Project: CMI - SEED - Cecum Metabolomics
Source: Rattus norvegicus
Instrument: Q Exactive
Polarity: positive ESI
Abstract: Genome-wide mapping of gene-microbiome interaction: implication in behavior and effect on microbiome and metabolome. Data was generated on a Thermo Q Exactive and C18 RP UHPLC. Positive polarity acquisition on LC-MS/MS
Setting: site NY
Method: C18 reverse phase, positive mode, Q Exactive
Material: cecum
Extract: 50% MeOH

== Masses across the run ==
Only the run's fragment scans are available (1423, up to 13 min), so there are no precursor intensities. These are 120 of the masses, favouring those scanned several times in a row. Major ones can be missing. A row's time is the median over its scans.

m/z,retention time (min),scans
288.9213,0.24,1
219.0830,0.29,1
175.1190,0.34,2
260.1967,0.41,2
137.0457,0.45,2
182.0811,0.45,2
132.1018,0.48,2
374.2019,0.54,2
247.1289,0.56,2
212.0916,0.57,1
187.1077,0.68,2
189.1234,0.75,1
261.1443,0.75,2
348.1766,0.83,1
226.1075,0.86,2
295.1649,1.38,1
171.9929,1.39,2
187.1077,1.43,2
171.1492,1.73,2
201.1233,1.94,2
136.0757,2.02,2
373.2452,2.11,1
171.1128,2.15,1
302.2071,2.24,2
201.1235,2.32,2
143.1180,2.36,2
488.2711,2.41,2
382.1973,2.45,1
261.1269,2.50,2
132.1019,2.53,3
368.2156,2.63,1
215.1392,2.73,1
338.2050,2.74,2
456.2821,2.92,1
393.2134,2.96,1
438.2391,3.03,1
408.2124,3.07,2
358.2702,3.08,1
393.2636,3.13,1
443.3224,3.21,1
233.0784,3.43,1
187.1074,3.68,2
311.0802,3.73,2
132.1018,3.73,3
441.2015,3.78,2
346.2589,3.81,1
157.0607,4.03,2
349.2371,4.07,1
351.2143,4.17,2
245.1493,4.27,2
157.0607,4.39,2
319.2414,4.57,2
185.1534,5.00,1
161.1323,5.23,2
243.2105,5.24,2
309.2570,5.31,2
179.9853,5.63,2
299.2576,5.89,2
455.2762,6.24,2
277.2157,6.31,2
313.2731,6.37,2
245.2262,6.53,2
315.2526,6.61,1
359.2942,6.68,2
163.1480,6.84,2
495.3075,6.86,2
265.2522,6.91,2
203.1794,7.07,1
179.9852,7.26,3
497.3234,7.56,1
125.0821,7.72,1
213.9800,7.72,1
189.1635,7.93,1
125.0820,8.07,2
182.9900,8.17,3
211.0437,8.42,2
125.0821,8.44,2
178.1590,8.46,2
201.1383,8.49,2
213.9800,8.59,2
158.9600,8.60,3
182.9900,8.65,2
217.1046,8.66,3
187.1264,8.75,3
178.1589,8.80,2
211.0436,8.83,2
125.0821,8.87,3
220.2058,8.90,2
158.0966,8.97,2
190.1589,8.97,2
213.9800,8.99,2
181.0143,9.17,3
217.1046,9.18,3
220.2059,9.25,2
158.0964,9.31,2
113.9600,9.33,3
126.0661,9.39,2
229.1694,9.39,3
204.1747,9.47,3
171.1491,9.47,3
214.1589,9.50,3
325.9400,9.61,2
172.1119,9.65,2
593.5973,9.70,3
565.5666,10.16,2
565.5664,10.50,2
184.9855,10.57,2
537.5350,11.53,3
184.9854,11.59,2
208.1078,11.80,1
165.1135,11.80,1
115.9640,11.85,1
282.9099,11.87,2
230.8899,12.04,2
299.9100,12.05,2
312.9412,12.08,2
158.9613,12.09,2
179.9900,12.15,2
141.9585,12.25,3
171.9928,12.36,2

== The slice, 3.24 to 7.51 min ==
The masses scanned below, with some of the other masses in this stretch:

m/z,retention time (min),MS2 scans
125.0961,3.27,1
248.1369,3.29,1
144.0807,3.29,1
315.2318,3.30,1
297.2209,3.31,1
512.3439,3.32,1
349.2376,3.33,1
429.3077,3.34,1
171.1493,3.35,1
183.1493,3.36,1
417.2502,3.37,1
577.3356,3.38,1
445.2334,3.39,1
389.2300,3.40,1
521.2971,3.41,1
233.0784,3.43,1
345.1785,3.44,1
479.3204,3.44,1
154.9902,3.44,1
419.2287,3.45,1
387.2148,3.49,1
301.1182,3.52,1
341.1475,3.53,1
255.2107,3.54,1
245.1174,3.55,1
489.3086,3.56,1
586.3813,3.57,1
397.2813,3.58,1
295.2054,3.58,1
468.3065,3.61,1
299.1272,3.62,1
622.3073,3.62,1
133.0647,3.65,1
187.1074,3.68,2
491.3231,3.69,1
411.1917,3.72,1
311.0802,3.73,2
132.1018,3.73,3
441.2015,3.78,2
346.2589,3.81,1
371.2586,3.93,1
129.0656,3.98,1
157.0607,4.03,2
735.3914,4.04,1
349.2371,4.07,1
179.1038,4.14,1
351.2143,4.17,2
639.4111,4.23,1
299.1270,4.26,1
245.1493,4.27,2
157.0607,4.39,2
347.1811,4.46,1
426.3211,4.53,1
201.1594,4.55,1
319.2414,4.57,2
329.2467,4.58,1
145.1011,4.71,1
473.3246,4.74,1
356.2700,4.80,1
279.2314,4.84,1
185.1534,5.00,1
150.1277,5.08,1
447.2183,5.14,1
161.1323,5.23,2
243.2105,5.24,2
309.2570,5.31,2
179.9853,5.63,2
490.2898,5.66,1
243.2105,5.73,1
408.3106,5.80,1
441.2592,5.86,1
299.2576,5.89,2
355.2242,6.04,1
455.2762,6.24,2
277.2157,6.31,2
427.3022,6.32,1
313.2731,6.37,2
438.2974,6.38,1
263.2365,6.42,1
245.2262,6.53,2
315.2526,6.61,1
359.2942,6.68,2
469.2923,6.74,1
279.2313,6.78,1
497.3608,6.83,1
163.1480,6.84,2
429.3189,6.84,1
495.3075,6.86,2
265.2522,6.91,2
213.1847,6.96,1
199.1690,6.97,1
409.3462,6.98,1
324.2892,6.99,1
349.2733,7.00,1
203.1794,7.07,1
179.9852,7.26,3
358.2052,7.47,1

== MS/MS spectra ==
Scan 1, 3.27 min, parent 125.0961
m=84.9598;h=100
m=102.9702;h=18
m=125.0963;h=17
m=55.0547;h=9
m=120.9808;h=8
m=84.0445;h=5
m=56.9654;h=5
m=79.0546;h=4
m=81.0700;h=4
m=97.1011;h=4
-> Likely formula C8H12O ([M+H]+, ion C8H13O+). Some main peaks are unassigned, so the spectrum may be mixed.

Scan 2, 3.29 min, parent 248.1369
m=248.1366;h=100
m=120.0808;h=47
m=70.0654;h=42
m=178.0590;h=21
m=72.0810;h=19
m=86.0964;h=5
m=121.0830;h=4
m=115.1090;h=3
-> Ion formula probably C11H19N3NaO2+. A better scan would help confirm this. (p = 0.76).
Annotated peaks: 70.0654 C4H8N+ | 72.0810 C4H10N+ | 86.0964 C5H12N+ | 120.0808 C8H10N+ | 178.0590 C6H9N3NaO2+ loss of C5H10 | 248.1366 C11H19N3NaO2+ (precursor)

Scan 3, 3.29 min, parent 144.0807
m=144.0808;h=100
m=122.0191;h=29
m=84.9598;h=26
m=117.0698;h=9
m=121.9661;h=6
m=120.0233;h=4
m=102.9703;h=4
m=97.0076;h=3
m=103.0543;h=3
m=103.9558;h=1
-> Composition C10H10N+; not identified further. Possibly formed in the source.

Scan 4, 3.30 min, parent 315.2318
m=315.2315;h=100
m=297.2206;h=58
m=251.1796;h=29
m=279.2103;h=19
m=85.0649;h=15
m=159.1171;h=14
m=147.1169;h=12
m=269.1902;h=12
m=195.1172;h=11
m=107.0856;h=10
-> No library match. No confident formula. Losses from the precursor: H2O to 297.2206, 2 H2O to 279.2103, C2H6O to 269.1902. Low-mass fragments fit 159.1171 C12H15+, 147.1169 C11H15+, 107.0856 C8H11+, 85.0649 C5H9O+.

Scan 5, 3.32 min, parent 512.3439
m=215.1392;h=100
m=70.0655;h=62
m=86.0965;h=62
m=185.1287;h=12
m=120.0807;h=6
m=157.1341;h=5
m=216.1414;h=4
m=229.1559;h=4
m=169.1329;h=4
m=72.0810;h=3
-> Composition C25H46N5O6+; not identified further. (p = 0.99). Likely class: Polypeptides.
Annotated peaks: 70.0655 C4H8N+ | 86.0965 C5H12N+ | 120.0807 C8H10N+ | 157.1341 C8H17N2O+ | 185.1287 C9H17N2O2+ | 215.1392 C10H19N2O3+

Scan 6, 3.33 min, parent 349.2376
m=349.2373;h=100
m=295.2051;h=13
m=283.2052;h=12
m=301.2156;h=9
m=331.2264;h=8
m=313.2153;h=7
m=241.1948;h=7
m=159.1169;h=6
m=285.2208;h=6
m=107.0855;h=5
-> Tentatively Alfadolone, CC12CC(=O)C3C(CCC4CC(O)CCC43C)C1CCC2C(=O)CO (C21H32O4, [M+H]+). (p = 0.61). Likely class: Steroids and steroid derivatives.
Chance of each structure for C21H32O4 [M+H]+: Alfadolone, CC12CC(=O)C3C(CCC4CC(O)CCC43C)C1CCC2C(=O)CO 61% | CC(=O)C1(O)CCC2C3CCC4CC(O)CCC4(C)C3C(=O)CC21C 7% | CC12CCCCC1CCC1C2C2CC3(C(O)O2)C(C(=O)CO)CCC13 5% | CC12CCC(O)CC1CCC1C2C(=O)CC2(C)C1CCC(=O)C2(C)O 4% | something else 23%
Annotated peaks: 107.0855 C8H11+ | 159.1169 C12H15+ | 241.1948 C18H25+ | 283.2052 C20H27O+ | 285.2208 C20H29O+ loss of CH2O2 + H2O | 295.2051 C21H27O+ loss of 3 H2O | 301.2156 C20H29O2+ loss of CH4O2 | 313.2153 C21H29O2+ loss of 2 H2O | 331.2264 C21H31O3+ loss of H2O | 349.2373 C21H33O4+ (precursor)

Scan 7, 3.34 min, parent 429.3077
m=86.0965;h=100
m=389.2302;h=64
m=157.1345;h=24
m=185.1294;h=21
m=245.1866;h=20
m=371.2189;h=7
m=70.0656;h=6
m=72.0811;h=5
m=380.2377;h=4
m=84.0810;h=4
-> Ion formula probably C21H41N4O5+. (p = 0.65).
Annotated peaks: 70.0656 C4H8N+ | 72.0811 C4H10N+ | 86.0965 C5H12N+ | 245.1866 C12H25N2O3+

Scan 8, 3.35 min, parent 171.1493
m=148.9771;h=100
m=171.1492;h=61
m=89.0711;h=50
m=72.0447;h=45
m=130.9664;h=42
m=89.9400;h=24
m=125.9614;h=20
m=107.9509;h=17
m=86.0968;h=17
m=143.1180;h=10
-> Ion formula probably C9H19N2O+. Some main peaks are unassigned, so the spectrum may be mixed.

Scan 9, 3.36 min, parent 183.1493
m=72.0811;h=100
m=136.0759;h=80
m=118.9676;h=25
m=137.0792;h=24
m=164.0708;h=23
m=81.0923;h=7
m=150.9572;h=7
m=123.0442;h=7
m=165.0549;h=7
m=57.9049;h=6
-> Composition C10H19N2O+; not identified further. Some main peaks are unassigned, so the spectrum may be mixed.

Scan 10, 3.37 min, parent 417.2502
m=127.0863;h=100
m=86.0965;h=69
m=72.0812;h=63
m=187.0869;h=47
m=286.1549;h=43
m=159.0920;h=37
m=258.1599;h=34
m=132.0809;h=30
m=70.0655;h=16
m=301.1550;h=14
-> Tentatively CCC(C)C(NC(=O)C(Cc1c[nH]c2ccccc12)NC(=O)C(N)C(C)C)C(=O)O or a related isomer (C22H32N4O4, [M+H]+). (p = 0.52). Likely class: Polypeptides.
Annotated peaks: 70.0655 C4H8N+ | 72.0812 C4H10N+ | 86.0965 C5H12N+ | 127.0863 C6H11N2O+ | 132.0809 C9H10N+ | 159.0920 C10H11N2+ | 187.0869 C11H11N2O+ | 258.1599 C15H20N3O+ | 286.1549 C16H20N3O2+ | 301.1550 C17H21N2O3+

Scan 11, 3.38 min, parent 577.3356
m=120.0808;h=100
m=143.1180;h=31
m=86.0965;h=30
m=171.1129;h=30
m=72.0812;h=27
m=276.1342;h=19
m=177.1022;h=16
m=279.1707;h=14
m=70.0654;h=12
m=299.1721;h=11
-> Likely formula C28H44N6O7 ([M+H]+, ion C28H45N6O7+). (p = 0.87).
Annotated peaks: 70.0654 C4H8N+ | 72.0812 C4H10N+ | 86.0965 C5H12N+ | 120.0808 C8H10N+ | 143.1180 C7H15N2O+ | 171.1129 C8H15N2O2+ | 177.1022 C10H13N2O+ | 276.1342 C14H18N3O3+ | 279.1707 C15H23N2O3+ | 299.1721 C13H23N4O4+

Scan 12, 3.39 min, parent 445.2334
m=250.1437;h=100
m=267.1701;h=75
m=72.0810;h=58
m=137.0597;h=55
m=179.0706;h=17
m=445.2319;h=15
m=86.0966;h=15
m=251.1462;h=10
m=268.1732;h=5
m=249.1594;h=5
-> Tentatively JBIR-94, COc1cc(CCC(=O)NCCCCNC(=O)CCc2ccc(O)c(OC)c2)ccc1O (C24H32N2O6, [M+H]+). (p = 0.70).
Chance of each structure for C24H32N2O6 [M+H]+: JBIR-94, COc1cc(CCC(=O)NCCCCNC(=O)CCc2ccc(O)c(OC)c2)ccc1O 70% | something else 30%
Annotated peaks: 72.0810 C4H10N+ | 86.0966 C5H12N+ | 137.0597 C8H9O2+ | 179.0706 C10H11O3+ | 249.1594 C14H21N2O2+ | 250.1437 C14H20NO3+ | 267.1701 C14H23N2O3+ | 445.2319 C24H33N2O6+ (precursor)

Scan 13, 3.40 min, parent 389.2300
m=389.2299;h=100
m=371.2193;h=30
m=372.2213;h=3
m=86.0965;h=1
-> Tentatively Arbaprostil, CCCCCC(C)(O)C=CC1C(O)CC(=O)C1CC=CCCCC(=O)O (C21H34O5, [M+Na]+). (p = 0.68). Likely class: Fatty Acyls.
Chance of each structure for C21H34O5 [M+Na]+: Arbaprostil, CCCCCC(C)(O)C=CC1C(O)CC(=O)C1CC=CCCCC(=O)O 68% | Prostaglandin E2 methyl ester, CCCCCC(O)C=CC1C(O)CC(=O)C1CC=CCCCC(=O)OC 4% | something else 28%
Annotated peaks: 371.2193 C21H32NaO4+ loss of H2O | 389.2299 C21H34NaO5+ (precursor)

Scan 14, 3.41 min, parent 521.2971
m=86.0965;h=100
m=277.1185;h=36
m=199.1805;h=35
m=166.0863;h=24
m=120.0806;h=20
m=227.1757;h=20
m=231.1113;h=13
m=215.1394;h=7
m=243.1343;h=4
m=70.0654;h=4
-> Composition C26H41N4O7+; not identified further. (p = 1.00).
Annotated peaks: 86.0965 C5H12N+ | 120.0806 C8H10N+ | 166.0863 C9H12NO2+ | 199.1805 C11H23N2O+ | 215.1394 C10H19N2O3+ | 227.1757 C12H23N2O2+ | 243.1343 C11H19N2O4+ | 277.1185 C14H17N2O4+

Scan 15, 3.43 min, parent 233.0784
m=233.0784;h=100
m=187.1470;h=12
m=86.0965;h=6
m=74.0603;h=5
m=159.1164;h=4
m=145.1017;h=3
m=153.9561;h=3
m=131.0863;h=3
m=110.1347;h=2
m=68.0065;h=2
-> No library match. No confident formula. Low-mass fragments fit 86.0965 C5H12N+, 74.0603 C3H8NO+. Often a marker: 86.0965 (leucine or isoleucine immonium); isomers are possible.

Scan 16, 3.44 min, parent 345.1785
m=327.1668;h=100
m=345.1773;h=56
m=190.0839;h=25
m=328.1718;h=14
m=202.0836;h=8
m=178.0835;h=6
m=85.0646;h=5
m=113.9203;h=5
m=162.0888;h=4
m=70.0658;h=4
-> Ion formula probably C17H26N2NaO4+. A better scan would help confirm this. (p = 0.70).
Annotated peaks: 85.0646 C5H9O+ | 162.0888 C8H13NNaO+ | 178.0835 C8H13NNaO2+ | 190.0839 C9H13NNaO2+ | 202.0836 C10H13NNaO2+ | 327.1668 C17H24N2NaO3+ loss of H2O | 345.1773 C17H26N2NaO4+ (precursor)

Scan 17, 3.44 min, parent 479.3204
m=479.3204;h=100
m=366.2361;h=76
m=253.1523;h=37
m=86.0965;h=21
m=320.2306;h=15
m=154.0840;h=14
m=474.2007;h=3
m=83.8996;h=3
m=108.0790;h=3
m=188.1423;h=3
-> Likely formula C23H44N4O5 ([M+Na]+, ion C23H44N4NaO5+). Another ion of the same compound would help confirm this. (p = 0.89).
Annotated peaks: 86.0965 C5H12N+ | 154.0840 C6H13NNaO2+ | 253.1523 C11H22N2NaO3+ | 320.2306 C16H31N3NaO2+ | 366.2361 C17H33N3NaO4+ | 479.3204 C23H44N4NaO5+ (precursor)

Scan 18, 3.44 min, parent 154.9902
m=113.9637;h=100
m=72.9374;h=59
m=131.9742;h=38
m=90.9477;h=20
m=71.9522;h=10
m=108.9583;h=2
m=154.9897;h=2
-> Likely inorganic or metal-containing ion. (p = 0.80)

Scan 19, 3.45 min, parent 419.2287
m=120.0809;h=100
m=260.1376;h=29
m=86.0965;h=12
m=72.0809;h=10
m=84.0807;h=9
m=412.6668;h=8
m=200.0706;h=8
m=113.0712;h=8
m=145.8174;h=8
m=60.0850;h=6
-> Likely formula C21H30N4O5 ([M+H]+, ion C21H31N4O5+). Another ion of the same compound would help confirm this. (p = 0.73).
Annotated peaks: 72.0809 C4H10N+ | 84.0807 C5H10N+ | 86.0965 C5H12N+ | 113.0712 C5H9N2O+ | 120.0809 C8H10N+ | 200.0706 C12H10NO2+

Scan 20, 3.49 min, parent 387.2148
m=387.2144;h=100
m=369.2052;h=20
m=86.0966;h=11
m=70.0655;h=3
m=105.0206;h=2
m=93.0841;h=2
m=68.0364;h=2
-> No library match. Tentative formulas, best first: C22H28N4NaO+ 0.12. Losses from the precursor: H2O to 369.2052. Low-mass fragments fit 86.0966 C5H12N+, 70.0655 C4H8N+. Often a marker: 86.0966 (leucine or isoleucine immonium), 70.0655 (proline immonium); isomers are possible.

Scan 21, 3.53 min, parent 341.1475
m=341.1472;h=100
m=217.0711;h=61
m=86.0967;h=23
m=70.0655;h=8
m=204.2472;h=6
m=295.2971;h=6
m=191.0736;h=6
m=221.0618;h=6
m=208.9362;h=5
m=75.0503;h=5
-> Ion formula probably C17H22N2NaO4+. A better scan would help confirm this. (p = 0.75).
Annotated peaks: 70.0655 C4H8N+ | 86.0967 C5H12N+ | 217.0711 C10H12NNaO3+• | 341.1472 C17H22N2NaO4+ (precursor)

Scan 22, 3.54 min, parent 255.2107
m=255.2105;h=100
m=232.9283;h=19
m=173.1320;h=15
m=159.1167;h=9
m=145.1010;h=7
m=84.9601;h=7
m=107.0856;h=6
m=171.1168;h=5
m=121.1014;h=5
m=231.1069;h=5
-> Composition C19H27+; not identified further. (p = 0.94).
Chance of each structure: Androsterone, CC12CCC3C(CCC4CC(O)CCC43C)C1CCC2=O as [M+H-2H2O]+ 27% | CC12C=CCC1C1C(O)CC3CC(O)CCC3(C)C1CC2 as [M+H-2H2O]+ 18% | CC12C=CCC=C1CCC1C2=CCC2(C)CCCC12 as [M+H]+ 4% | Cetadiol, CC12CCC3C(CC=C4CC(O)CCC43C)C1CC(O)C2 as [M+H-2H2O]+ 3% | something else 48%
Annotated peaks: 107.0856 C8H11+ | 121.1014 C9H13+ | 145.1010 C11H13+ | 159.1167 C12H15+ loss of C7H12 | 171.1168 C13H15+ loss of C6H12 | 173.1320 C13H17+ loss of C6H10 | 255.2105 C19H27+ (precursor)

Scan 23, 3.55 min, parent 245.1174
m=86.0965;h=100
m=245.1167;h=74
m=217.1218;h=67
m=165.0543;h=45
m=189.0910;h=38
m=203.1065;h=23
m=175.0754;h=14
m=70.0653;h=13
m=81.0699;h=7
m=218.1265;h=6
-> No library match. No confident formula. Losses from the precursor: CO to 217.1218, C2H2O to 203.1065. Low-mass fragments fit 86.0965 C5H12N+, 81.0699 C6H9+, 70.0653 C4H8N+. Often a marker: 86.0965 (leucine or isoleucine immonium); isomers are possible.

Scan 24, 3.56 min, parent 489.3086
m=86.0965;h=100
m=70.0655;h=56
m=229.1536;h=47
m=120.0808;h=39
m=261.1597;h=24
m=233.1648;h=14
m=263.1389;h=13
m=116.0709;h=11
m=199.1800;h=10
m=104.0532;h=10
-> Likely formula C26H40N4O5 ([M+H]+, ion C26H41N4O5+). (p = 0.96). Likely class: Polypeptides.
Chance of each structure for C26H40N4O5 [M+H]+: CCC(C)C(N)C(=O)NC(Cc1ccccc1)C(=O)NC(C(=O)N1CCCC1C(=O)O)C(C)CC (in silico) 9% | CCC(C)C(N)C(=O)NC(Cc1ccccc1)C(=O)NC(CC(C)C)C(=O)N1CCCC1C(=O)O (in silico) 3% | CCC(C)C(NC(=O)C(Cc1ccccc1)NC(=O)C(N)CC(C)C)C(=O)N1CCCC1C(=O)O (in silico) 3% | something else 85%
Annotated peaks: 70.0655 C4H8N+ | 86.0965 C5H12N+ | 116.0709 C5H10NO2+ | 120.0808 C8H10N+ | 199.1800 C11H23N2O+ | 229.1536 C11H21N2O3+ | 233.1648 C14H21N2O+ | 261.1597 C15H21N2O2+ | 263.1389 C14H19N2O3+

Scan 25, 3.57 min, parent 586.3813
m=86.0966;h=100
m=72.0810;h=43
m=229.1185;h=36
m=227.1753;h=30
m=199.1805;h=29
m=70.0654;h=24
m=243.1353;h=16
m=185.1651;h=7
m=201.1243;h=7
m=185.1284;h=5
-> Composition C28H52N5O8+; not identified further. (p = 0.95).
Annotated peaks: 70.0654 C4H8N+ | 72.0810 C4H10N+ | 86.0966 C5H12N+ | 185.1284 C9H17N2O2+ | 185.1651 C10H21N2O+ | 199.1805 C11H23N2O+ | 227.1753 C12H23N2O2+ | 229.1185 C10H17N2O4+

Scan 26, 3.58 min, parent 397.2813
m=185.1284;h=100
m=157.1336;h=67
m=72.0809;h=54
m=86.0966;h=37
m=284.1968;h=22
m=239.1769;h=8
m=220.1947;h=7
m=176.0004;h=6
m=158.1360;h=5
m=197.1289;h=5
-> Ion formula probably C20H37N4O4+. (p = 0.77).
Annotated peaks: 72.0809 C4H10N+ | 86.0966 C5H12N+ | 157.1336 C8H17N2O+ | 185.1284 C9H17N2O2+ | 197.1289 C10H17N2O2+ | 284.1968 C14H26N3O3+

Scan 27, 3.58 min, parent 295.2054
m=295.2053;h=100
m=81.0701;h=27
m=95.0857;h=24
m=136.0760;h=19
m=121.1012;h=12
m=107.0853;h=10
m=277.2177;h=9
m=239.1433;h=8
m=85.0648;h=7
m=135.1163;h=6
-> Tentatively dydrogesterone, CC(=O)C1CCC2C3C=CC4=CC(=O)CCC4(C)C3CCC12C (C21H28O2, [M+H-H2O]+). A better scan would help confirm this. (p = 0.67).
Chance of each structure for C21H28O2 [M+H-H2O]+: dydrogesterone, CC(=O)C1CCC2C3C=CC4=CC(=O)CCC4(C)C3CCC12C 67% | C=C=C1C(=O)CCC2(C)C1CCC1C3CCC(=O)C3(C)CCC12 5% | Tibolone, C#CC1(O)CCC2C3C(C)CC4=C(CCC(=O)C4)C3CCC21C 4% | something else 24%
Annotated peaks: 81.0701 C6H9+ | 85.0648 C5H9O+ | 95.0857 C7H11+ | 107.0853 C8H11+ | 121.1012 C9H13+ | 135.1163 C10H15+ | 239.1433 C17H19O+ loss of C4H8 | 295.2053 C21H27O+ (precursor)

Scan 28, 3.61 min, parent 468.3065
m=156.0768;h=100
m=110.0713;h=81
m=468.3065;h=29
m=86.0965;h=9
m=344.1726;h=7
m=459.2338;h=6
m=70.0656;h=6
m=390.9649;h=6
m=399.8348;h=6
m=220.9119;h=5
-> Composition C24H42N3O6+; not identified further. A better scan would help confirm this. (p = 0.92).
Annotated peaks: 70.0656 C4H8N+ | 86.0965 C5H12N+ | 110.0713 C5H8N3+ | 156.0768 C6H10N3O2+ | 468.3065 C24H42N3O6+ (precursor)

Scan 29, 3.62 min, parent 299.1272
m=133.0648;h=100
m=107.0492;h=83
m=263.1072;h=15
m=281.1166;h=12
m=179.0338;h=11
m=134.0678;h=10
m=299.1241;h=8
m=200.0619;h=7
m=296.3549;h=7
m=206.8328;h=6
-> Likely Enterolactone, O=C1OCC(Cc2cccc(O)c2)C1Cc1cccc(O)c1 or a close isomer (C18H18O4, [M+H]+). (p = 0.90). Likely class: Furanoid lignans.
Chance of each structure for C18H18O4 [M+H]+: Enterolactone, O=C1OCC(Cc2cccc(O)c2)C1Cc1cccc(O)c1 44% | something else 56%
Annotated peaks: 107.0492 C7H7O+ | 133.0648 C9H9O+ | 179.0338 C9H7O4+ | 263.1072 C18H15O2+ loss of 2 H2O | 281.1166 C18H17O3+ loss of H2O | 299.1241 C18H19O4+ (precursor)

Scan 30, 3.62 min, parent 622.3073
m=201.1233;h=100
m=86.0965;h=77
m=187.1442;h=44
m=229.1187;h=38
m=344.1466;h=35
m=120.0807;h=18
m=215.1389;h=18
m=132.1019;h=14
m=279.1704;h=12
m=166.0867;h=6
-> Likely formula C29H43N5O10 ([M+H]+, ion C29H44N5O10+). (p = 0.73).
Annotated peaks: 86.0965 C5H12N+ | 120.0807 C8H10N+ | 132.1019 C6H14NO2+ | 166.0867 C9H12NO2+ | 187.1442 C9H19N2O2+ | 201.1233 C9H17N2O3+ | 215.1389 C10H19N2O3+ | 229.1187 C10H17N2O4+ | 279.1704 C15H23N2O3+

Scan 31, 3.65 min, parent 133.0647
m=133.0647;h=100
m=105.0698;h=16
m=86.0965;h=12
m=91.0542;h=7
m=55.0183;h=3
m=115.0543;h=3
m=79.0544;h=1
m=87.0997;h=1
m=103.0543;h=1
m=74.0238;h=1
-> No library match. No confident formula. Losses from the precursor: H2O to 115.0543, CO to 105.0698, C2H2O to 91.0542, C6H6 to 55.0183. Low-mass fragments fit 115.0543 C9H7+, 105.0698 C8H9+, 103.0543 C8H7+, 91.0542 C7H7+, 86.0965 C5H12N+, 79.0544 C6H7+, 55.0183 C3H3O+. Often a marker: 91.0542 (benzyl or tropylium), 86.0965 (leucine or isoleucine immonium); isomers are possible.

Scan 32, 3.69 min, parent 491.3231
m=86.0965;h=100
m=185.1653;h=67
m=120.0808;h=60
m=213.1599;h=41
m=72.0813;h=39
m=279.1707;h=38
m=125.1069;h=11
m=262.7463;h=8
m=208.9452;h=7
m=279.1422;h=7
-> Tentatively CC(C)CC(N)C(=O)NC(CC(C)C)C(=O)NC(C(=O)NC(Cc1ccccc1)C(=O)O)C(C)C or a related isomer (C26H42N4O5, [M+H]+). (p = 0.53). Likely class: Polypeptides.
Annotated peaks: 72.0813 C4H10N+ | 86.0965 C5H12N+ | 120.0808 C8H10N+ | 125.1069 C7H13N2+ | 185.1653 C10H21N2O+ | 213.1599 C11H21N2O2+ | 279.1707 C15H23N2O3+

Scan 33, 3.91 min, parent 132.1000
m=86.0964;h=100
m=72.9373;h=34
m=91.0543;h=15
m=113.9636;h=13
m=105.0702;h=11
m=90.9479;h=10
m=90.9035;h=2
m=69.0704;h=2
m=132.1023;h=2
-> Likely formula C6H13NO2 ([M+H]+, ion C6H14NO2+). (p = 0.88). Likely class: Carboxylic acids and derivatives.
Chance of each structure for C6H13NO2 [M+H]+: Leucine, CC(C)CC(N)C(=O)O 16% | Isoleucine, CCC(C)C(N)C(=O)O 6% | something else 78%
Annotated peaks: 86.0964 C5H12N+ loss of CH2O2 | 132.1023 C6H14NO2+ (precursor)

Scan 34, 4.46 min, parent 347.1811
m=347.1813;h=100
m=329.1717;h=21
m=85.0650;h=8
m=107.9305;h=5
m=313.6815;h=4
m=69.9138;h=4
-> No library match. Tentative formulas, best first: C15H27N2O7+ 0.82. The first would be C15H26N2O7 as [M+H]+. If C15H27N2O7+: peaks explained: 329.1717 C15H25N2O6+, 85.0650 C5H9O+. Losses from the precursor: H2O to 329.1717.

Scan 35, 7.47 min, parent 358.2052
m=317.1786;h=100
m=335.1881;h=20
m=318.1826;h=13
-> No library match. Tentative formulas, best first: C18H32NO4S+ 0.14.

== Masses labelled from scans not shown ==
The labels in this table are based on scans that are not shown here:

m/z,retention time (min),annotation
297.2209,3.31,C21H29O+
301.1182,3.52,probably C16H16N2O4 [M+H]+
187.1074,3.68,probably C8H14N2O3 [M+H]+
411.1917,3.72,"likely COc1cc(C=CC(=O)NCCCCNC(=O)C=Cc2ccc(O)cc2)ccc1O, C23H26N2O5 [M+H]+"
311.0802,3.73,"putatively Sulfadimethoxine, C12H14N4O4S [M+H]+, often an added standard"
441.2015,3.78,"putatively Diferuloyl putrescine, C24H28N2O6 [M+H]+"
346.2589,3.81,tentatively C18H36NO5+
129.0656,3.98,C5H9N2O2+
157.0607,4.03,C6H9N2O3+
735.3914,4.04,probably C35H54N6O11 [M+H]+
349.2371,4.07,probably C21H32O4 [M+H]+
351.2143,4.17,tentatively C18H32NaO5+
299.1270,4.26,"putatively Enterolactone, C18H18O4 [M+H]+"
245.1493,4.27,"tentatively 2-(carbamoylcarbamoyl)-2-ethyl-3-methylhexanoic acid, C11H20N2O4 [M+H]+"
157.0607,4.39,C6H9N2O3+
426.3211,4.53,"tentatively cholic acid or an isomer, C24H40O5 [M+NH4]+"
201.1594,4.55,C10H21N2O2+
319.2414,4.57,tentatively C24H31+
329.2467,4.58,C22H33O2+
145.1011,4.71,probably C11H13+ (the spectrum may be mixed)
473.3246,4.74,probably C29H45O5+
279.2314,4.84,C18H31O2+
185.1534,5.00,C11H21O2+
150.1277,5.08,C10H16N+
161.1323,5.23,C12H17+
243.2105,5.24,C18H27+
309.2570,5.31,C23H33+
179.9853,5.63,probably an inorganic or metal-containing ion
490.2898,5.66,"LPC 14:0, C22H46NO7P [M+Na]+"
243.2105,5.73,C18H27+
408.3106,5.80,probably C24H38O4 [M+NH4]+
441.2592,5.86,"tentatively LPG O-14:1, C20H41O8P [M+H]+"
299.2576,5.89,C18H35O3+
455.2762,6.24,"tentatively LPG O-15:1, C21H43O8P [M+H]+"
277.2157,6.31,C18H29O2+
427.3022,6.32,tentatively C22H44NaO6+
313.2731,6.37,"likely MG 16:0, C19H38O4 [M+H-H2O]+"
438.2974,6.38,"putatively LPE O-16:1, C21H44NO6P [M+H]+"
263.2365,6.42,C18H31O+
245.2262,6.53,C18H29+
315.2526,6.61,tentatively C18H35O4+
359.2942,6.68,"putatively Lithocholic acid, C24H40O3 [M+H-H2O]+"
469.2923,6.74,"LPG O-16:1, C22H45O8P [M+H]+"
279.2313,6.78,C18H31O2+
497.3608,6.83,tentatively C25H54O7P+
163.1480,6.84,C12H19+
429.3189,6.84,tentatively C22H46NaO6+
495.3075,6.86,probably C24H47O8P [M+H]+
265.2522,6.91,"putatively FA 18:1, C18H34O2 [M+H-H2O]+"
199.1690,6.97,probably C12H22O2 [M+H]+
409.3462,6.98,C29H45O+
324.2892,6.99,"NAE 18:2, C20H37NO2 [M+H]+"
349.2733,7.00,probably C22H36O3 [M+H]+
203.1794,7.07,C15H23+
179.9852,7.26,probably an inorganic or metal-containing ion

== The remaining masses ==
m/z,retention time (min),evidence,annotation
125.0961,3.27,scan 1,probably C8H12O [M+H]+ (the spectrum may be mixed)
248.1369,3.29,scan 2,tentatively C11H19N3NaO2+
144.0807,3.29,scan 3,probably C10H10N+
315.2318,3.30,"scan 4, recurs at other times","unknown (perhaps background, or a peak's tail)"
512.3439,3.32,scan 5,C25H46N5O6+
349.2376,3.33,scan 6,"tentatively Alfadolone, C21H32O4 [M+H]+"
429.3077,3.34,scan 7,tentatively C21H41N4O5+
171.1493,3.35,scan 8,tentatively C9H19N2O+ (the spectrum may be mixed)
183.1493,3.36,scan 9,probably C10H19N2O+ (the spectrum may be mixed)
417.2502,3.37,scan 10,"tentatively CCC(C)C(NC(=O)C(Cc1c[nH]c2ccccc12)NC(=O)C(N)C(C)C)C(=O)O or an isomer, C22H32N4O4 [M+H]+"
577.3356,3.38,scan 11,probably C28H44N6O7 [M+H]+
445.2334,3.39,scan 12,"tentatively JBIR-94, C24H32N2O6 [M+H]+"
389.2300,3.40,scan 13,"tentatively Arbaprostil, C21H34O5 [M+Na]+"
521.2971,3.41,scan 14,C26H41N4O7+
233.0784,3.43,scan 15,unknown
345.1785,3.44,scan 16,tentatively C17H26N2NaO4+
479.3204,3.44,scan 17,probably C23H44N4O5 [M+Na]+
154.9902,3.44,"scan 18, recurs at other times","probably an inorganic or metal-containing ion (perhaps background, or a peak's tail)"
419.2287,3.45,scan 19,probably C21H30N4O5 [M+H]+
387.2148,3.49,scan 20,unknown
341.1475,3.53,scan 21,tentatively C17H22N2NaO4+
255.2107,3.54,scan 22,C19H27+
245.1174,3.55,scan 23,unknown
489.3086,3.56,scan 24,probably C26H40N4O5 [M+H]+
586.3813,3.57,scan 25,C28H52N5O8+
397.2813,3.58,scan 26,tentatively C20H37N4O4+
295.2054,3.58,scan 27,"tentatively dydrogesterone, C21H28O2 [M+H-H2O]+"
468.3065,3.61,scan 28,probably C24H42N3O6+
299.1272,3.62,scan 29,"likely Enterolactone or an isomer, C18H18O4 [M+H]+"
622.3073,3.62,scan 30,probably C29H43N5O10 [M+H]+
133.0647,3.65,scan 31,unknown
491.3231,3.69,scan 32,"tentatively CC(C)CC(N)C(=O)NC(CC(C)C)C(=O)NC(C(=O)NC(Cc1ccccc1)C(=O)O)C(C)C or an isomer, C26H42N4O5 [M+H]+"
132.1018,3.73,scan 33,probably C6H13NO2 [M+H]+
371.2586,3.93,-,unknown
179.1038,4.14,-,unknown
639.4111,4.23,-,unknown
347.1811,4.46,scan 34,unknown
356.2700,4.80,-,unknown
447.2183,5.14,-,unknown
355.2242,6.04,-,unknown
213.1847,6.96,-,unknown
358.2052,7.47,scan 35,unknown